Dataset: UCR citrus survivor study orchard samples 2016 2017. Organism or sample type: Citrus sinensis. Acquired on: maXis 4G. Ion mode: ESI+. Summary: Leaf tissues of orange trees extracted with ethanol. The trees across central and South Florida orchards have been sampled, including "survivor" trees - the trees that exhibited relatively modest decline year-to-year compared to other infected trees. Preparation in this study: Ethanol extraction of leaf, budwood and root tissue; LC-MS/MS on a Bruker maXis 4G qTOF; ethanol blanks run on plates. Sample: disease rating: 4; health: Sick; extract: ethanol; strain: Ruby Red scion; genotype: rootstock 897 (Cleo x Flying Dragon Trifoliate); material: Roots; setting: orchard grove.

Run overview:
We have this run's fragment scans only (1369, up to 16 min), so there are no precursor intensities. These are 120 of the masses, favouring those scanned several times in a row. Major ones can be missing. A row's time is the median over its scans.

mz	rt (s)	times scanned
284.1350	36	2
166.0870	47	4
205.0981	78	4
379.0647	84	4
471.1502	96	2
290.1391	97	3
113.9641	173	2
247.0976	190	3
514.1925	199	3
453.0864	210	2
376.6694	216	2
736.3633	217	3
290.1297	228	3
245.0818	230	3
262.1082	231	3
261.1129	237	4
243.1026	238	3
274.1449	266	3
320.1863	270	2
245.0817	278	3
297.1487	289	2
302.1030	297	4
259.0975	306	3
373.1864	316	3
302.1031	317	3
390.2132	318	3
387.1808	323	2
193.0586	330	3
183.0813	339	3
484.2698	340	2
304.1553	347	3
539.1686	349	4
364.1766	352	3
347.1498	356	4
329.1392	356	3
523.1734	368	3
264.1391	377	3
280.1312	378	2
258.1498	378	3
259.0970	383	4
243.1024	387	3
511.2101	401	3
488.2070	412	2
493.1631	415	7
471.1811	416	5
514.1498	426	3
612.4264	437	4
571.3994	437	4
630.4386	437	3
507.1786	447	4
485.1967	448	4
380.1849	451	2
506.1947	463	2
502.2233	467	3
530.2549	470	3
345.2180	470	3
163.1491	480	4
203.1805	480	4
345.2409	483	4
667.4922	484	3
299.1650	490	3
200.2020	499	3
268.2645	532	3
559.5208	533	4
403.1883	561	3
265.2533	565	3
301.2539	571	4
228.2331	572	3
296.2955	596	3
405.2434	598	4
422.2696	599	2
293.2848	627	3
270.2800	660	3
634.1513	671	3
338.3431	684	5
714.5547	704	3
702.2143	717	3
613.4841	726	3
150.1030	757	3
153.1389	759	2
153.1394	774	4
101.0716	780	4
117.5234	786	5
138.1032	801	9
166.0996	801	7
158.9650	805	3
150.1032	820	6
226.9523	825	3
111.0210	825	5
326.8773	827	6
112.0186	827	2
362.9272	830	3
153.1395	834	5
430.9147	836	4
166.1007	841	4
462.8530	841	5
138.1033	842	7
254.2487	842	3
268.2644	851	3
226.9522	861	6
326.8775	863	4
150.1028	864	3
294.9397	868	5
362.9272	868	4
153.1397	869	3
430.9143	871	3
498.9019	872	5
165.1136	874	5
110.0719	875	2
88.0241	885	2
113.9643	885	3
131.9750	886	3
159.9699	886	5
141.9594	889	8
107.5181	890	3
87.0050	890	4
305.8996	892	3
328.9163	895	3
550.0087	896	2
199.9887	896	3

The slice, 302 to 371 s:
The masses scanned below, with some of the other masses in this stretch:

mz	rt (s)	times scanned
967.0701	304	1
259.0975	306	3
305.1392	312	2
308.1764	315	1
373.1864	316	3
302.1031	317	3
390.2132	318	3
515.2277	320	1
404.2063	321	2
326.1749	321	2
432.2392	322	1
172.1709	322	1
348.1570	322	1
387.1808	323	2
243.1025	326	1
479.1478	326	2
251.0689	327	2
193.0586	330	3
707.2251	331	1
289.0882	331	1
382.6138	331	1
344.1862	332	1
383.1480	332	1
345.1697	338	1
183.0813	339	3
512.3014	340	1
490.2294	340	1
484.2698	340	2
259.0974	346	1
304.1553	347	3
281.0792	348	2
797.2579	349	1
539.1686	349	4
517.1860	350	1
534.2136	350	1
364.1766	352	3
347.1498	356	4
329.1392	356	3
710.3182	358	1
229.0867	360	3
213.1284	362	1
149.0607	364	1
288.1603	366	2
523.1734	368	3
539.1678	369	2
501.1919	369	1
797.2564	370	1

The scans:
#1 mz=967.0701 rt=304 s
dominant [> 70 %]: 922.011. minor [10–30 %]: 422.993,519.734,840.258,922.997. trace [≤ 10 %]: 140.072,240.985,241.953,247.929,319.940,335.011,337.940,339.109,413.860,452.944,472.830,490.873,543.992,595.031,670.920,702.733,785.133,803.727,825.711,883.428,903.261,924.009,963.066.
Neutral losses: C2H7N to 922.011. Low-mass fragments fit 140.072 C7H10NO2+.

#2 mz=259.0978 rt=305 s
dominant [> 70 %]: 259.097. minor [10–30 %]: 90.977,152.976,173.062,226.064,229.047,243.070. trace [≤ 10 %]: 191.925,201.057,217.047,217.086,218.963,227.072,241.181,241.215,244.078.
Ion C15H15O4+, likely [M+H]+ of C15H14O4; structure open.

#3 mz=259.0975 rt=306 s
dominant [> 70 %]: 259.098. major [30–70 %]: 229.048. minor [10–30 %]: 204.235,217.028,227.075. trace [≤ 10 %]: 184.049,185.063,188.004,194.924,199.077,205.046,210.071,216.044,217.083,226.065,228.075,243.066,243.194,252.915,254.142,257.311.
Tentative composition C15H15O4+.

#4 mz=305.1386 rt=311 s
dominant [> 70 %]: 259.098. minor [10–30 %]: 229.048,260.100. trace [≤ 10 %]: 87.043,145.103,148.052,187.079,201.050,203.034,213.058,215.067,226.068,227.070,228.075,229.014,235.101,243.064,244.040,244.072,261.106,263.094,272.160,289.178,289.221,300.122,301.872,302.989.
Ion C17H21O5+, likely [M+H]+ of C17H20O5; structure open. (p = 0.84).
Fragment ions: 227.070 C14H11O3+; 259.098 C15H15O4+ (C2H6O lost)

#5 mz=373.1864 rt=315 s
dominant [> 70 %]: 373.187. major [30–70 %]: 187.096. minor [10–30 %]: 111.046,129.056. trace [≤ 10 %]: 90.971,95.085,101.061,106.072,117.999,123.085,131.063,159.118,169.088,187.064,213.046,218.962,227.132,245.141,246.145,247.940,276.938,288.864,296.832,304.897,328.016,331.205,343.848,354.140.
The ion is C18H29O8+. A better scan would help confirm this. (p = 0.94).
Fragment ions: 95.085 C7H11+; 101.061 C5H9O2+; 129.056 C6H9O3+; 169.088 C9H13O3+; 187.096 C9H15O4+; 245.141 C12H21O5+; 373.187 C18H29O8+ precursor

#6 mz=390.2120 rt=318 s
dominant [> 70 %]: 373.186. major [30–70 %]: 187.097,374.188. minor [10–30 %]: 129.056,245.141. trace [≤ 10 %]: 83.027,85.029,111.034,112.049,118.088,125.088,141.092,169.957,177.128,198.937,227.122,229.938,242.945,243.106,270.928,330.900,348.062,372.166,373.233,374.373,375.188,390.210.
Tentative composition C19H28N5O4+. A better scan would help confirm this. (p = 0.79).
Fragment ions: 129.056 C6H9O3+; 141.092 C8H13O2+; 177.128 C12H17O+; 245.141 C13H17N4O+; 373.186 C19H25N4O4+ (NH3 lost)

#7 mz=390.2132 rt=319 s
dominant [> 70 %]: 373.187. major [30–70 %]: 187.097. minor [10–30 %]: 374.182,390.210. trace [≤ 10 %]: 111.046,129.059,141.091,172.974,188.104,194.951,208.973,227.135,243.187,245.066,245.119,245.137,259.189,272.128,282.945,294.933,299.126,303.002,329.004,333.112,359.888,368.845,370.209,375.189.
Tentative composition C19H28N5O4+. (p = 0.64).
Fragment ions: 111.046 C6H7O2+; 141.091 C8H13O2+; 243.187 C16H23N2+; 245.066 C11H9N4O3+; 245.119 C15H17O3+; 373.187 C19H25N4O4+ (NH3 lost); 374.182 C18H24N5O4+ (CH4 lost)

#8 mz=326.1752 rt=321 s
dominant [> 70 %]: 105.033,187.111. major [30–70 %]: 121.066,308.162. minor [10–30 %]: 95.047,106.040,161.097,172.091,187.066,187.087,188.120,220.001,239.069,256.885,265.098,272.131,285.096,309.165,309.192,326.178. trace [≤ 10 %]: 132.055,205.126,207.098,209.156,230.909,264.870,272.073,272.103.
Tentative composition C20H24NO3+. A better scan would help confirm this.

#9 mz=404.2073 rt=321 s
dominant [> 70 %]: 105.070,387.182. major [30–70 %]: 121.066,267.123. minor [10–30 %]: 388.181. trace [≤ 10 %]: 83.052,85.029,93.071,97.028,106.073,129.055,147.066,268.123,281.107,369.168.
Ion C22H30NO6+, likely [M+NH4]+ of C22H26O6; structure open. (p = 0.97).
Chance of each structure for C22H26O6 [M+NH4]+: Cc1ccc(C2OC3COC(c4ccc(C)cc4)OC3C(C(O)CO)O2)cc1: 0.47; Cc1cccc(C2OC3COC(c4cccc(C)c4)OC3C(C(O)CO)O2)c1: 0.06; Cc1ccccc1C1OC2COC(c3ccccc3C)OC2C(C(O)CO)O1: 0.05; Cc1ccc(C2OCC(C3OC(c4ccc(C)cc4)OC3C(O)CO)O2)cc1: 0.04; other: 0.38
Fragment ions: 105.070 C8H9+; 121.066 C8H9O+; 129.055 C6H9O3+; 147.066 C6H11O4+; 267.123 C14H19O5+; 387.182 C22H27O6+ (NH3 lost)

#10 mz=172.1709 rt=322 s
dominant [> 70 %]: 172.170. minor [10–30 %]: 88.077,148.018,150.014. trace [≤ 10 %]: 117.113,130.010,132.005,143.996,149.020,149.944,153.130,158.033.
Low-mass fragments fit 88.077 C4H10NO+.

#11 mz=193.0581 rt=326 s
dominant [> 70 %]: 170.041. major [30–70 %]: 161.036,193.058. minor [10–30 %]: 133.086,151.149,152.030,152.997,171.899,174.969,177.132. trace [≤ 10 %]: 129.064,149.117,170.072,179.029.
No annotation.

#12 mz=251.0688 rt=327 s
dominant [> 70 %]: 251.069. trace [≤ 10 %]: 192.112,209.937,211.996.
Tentative composition C14H12NaO3+. A better scan would help confirm this.

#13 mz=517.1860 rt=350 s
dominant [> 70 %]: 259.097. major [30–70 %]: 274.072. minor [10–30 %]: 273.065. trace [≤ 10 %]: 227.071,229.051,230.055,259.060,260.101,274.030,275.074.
The ion is C30H29O8+. (p = 0.98).
Fragment ions: 227.071 C14H11O3+; 229.051 C13H9O4+; 259.060 C14H11O5+; 259.097 C15H15O4+

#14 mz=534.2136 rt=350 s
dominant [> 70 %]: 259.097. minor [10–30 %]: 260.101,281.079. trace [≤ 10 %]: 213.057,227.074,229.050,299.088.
Tentative composition C30H32NO8+. (p = 0.68).
Fragment ions: 259.097 C15H15O4+

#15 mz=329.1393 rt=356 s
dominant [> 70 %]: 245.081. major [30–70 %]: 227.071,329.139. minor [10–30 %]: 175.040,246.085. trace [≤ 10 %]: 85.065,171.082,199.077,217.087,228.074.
The ion is C19H21O5+. (p = 1.00). Class: Coumarins and derivatives.
Chance of each structure for C19H22O6 [M+H-H2O]+: CC(C)CC(=O)OC1C(O)c2c(ccc3ccc(=O)oc23)OC1(C)C: 0.13; other: 0.87
Fragment ions: 85.065 C5H9O+; 175.040 C10H7O3+; 217.087 C13H13O3+; 227.071 C14H11O3+; 245.081 C14H13O4+ (C5H8O lost); 329.139 C19H21O5+ precursor

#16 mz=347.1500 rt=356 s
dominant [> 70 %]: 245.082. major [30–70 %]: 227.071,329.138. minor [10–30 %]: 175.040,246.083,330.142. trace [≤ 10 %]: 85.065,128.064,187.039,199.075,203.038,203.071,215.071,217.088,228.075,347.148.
Ion C19H23O6+, likely [M+H]+ of C19H22O6; structure open. (p = 1.00).
Chance of each structure for C19H22O6 [M+H]+: CC(C)CC(=O)OC1C(O)c2c(ccc3ccc(=O)oc23)OC1(C)C: 0.47; CCC(C)C(=O)OC1C(O)c2c(ccc3ccc(=O)oc23)OC1(C)C: 0.08; CC(C)CC(=O)OC1c2c(ccc3ccc(=O)oc23)OC(C)(C)C1O: 0.03; other: 0.42
Fragment ions: 85.065 C5H9O+; 175.040 C10H7O3+; 203.071 C12H11O3+; 217.088 C13H13O3+; 227.071 C14H11O3+; 245.082 C14H13O4+; 329.138 C19H21O5+ (H2O lost); 347.148 C19H23O6+ precursor

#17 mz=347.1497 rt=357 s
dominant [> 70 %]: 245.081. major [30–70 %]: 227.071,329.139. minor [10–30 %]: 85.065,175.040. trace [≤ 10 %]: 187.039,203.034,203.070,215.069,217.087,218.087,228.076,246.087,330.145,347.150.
Ion C19H23O6+, likely [M+H]+ of C19H22O6; structure open. (p = 1.00). Class: Coumarins and derivatives.
Chance of each structure for C19H22O6 [M+H]+: CC(C)CC(=O)OC1C(O)c2c(ccc3ccc(=O)oc23)OC1(C)C: 0.47; CCC(C)C(=O)OC1C(O)c2c(ccc3ccc(=O)oc23)OC1(C)C: 0.08; CC(C)CC(=O)OC1c2c(ccc3ccc(=O)oc23)OC(C)(C)C1O: 0.03; other: 0.42
Fragment ions: 85.065 C5H9O+; 175.040 C10H7O3+; 187.039 C11H7O3+; 217.087 C13H13O3+; 227.071 C14H11O3+; 245.081 C14H13O4+; 329.139 C19H21O5+ (H2O lost); 347.150 C19H23O6+ precursor

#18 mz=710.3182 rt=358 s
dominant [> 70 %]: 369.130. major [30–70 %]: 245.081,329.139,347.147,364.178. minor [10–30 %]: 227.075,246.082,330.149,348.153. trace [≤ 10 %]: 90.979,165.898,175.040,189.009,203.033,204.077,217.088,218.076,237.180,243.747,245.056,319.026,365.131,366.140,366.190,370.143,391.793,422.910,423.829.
Comes out with scan 16, and together they fit one molecule, C19H22O6, as [M+H]+ there and [2M+NH4]+ here. The ion is then C38H48NO12+.
Fragment ions: 175.040 C10H7O3+; 217.088 C13H13O3+; 227.075 C7H15O8+; 245.081 C14H13O4+; 329.139 C19H21O5+; 330.149 C22H20NO2+; 347.147 C26H19O+; 364.178 C19H26NO6+; 365.131 C29H17+; 366.140 C14H24NO10+; 369.130 C28H17O+

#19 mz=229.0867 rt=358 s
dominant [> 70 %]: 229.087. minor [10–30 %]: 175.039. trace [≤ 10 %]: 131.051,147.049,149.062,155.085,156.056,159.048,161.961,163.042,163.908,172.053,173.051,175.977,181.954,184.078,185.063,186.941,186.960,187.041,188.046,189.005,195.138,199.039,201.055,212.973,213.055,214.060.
The ion is C14H13O3+. (p = 0.99).
Chance of each structure for C14H12O3 [M+H]+: 2-prop-1-en-2-yl-2,3-dihydrofuro[2,3-g]chromen-6-one, C=C(C)C1Cc2cc3oc(=O)ccc3cc2O1: 0.06; angenomalin, C=C(C)C1Cc2c(ccc3ccc(=O)oc23)O1: 0.05; other: 0.89
Fragment ions: 149.062 C9H9O2+ (C5H4O lost); 155.085 C12H11+ (C2H2O3 lost); 175.039 C10H7O3+ (C4H6 lost); 187.041 C11H7O3+ (C3H6 lost); 199.039 C12H7O3+ (C2H6 lost); 201.055 C12H9O3+ (C2H4 lost); 213.055 C13H9O3+ (CH4 lost); 229.087 C14H13O3+ precursor

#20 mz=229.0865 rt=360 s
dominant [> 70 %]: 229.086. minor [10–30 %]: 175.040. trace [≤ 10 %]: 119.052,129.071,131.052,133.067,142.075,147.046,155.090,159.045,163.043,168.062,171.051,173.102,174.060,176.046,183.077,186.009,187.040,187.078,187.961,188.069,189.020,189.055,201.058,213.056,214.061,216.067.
The ion is C14H13O3+. (p = 1.00). Class: Coumarins and derivatives.
Fragment ions: 129.071 C10H9+; 133.067 C9H9O+ (C5H4O2 lost); 147.046 C9H7O2+ (C5H6O lost); 159.045 C10H7O2+ (C4H6O lost); 175.040 C10H7O3+ (C4H6 lost); 187.040 C11H7O3+ (C3H6 lost); 189.055 C11H9O3+ (C3H4 lost); 213.056 C13H9O3+ (CH4 lost); 229.086 C14H13O3+ precursor

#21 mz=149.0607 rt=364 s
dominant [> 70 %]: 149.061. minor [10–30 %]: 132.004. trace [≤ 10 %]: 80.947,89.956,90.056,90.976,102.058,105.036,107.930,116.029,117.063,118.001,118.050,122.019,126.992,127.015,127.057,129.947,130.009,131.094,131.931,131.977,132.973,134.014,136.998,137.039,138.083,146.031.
Not annotated.

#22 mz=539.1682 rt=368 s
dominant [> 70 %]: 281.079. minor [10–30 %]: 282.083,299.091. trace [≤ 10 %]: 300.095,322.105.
The ion is C30H28NaO8+. (p = 0.99)

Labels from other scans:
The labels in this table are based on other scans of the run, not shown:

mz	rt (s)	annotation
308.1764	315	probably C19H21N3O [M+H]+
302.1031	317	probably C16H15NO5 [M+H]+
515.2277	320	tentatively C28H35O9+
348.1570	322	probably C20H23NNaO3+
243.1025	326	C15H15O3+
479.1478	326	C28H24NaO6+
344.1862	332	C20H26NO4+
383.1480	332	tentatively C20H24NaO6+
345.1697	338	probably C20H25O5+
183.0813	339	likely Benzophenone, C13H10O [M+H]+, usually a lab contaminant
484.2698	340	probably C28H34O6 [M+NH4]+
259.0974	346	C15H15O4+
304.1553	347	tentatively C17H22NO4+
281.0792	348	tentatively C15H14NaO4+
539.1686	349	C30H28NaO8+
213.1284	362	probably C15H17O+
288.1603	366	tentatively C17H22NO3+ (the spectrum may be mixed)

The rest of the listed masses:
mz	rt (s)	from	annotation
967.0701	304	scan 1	not assigned
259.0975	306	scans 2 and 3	probably C15H14O4 [M+H]+
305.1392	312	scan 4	probably C17H20O5 [M+H]+
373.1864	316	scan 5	probably C18H29O8+
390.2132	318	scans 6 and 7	tentatively C19H28N5O4+
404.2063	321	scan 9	probably C22H26O6 [M+NH4]+
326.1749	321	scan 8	tentatively C20H24NO3+
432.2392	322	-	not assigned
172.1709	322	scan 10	not assigned
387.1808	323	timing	probably [M+H]+ of the molecule that gives 404.2063 (C22H26O6)
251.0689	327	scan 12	tentatively C14H12NaO3+
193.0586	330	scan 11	not assigned
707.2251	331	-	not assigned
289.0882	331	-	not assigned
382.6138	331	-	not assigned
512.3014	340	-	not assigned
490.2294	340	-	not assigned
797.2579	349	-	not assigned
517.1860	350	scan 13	C30H29O8+
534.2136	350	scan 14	tentatively C30H32NO8+
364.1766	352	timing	probably [M+NH4]+ of the molecule that gives 347.1498 (C19H22O6)
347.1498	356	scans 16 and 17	probably C19H22O6 [M+H]+
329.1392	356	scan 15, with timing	probably [M+H-H2O]+ of the molecule that gives 347.1498 (C19H22O6)
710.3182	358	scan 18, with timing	probably [2M+NH4]+ of the molecule that gives 347.1498 (C19H22O6)
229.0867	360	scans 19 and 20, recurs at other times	C14H13O3+ (perhaps background, or a peak's tail)
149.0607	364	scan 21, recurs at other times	not assigned (perhaps background, or a peak's tail)
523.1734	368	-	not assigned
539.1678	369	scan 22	C30H28NaO8+
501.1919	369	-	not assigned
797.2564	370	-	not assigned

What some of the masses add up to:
- At 321 s, 2 masses probably come from one molecule, C22H26O6: 404.2063 [M+NH4]+ and 387.1808 [M+H]+.
- At 356 s, 4 masses probably come from one molecule, C19H22O6: 347.1498 [M+H]+, 364.1766 [M+NH4]+, 329.1392 [M+H-H2O]+ and 710.3182 [2M+NH4]+.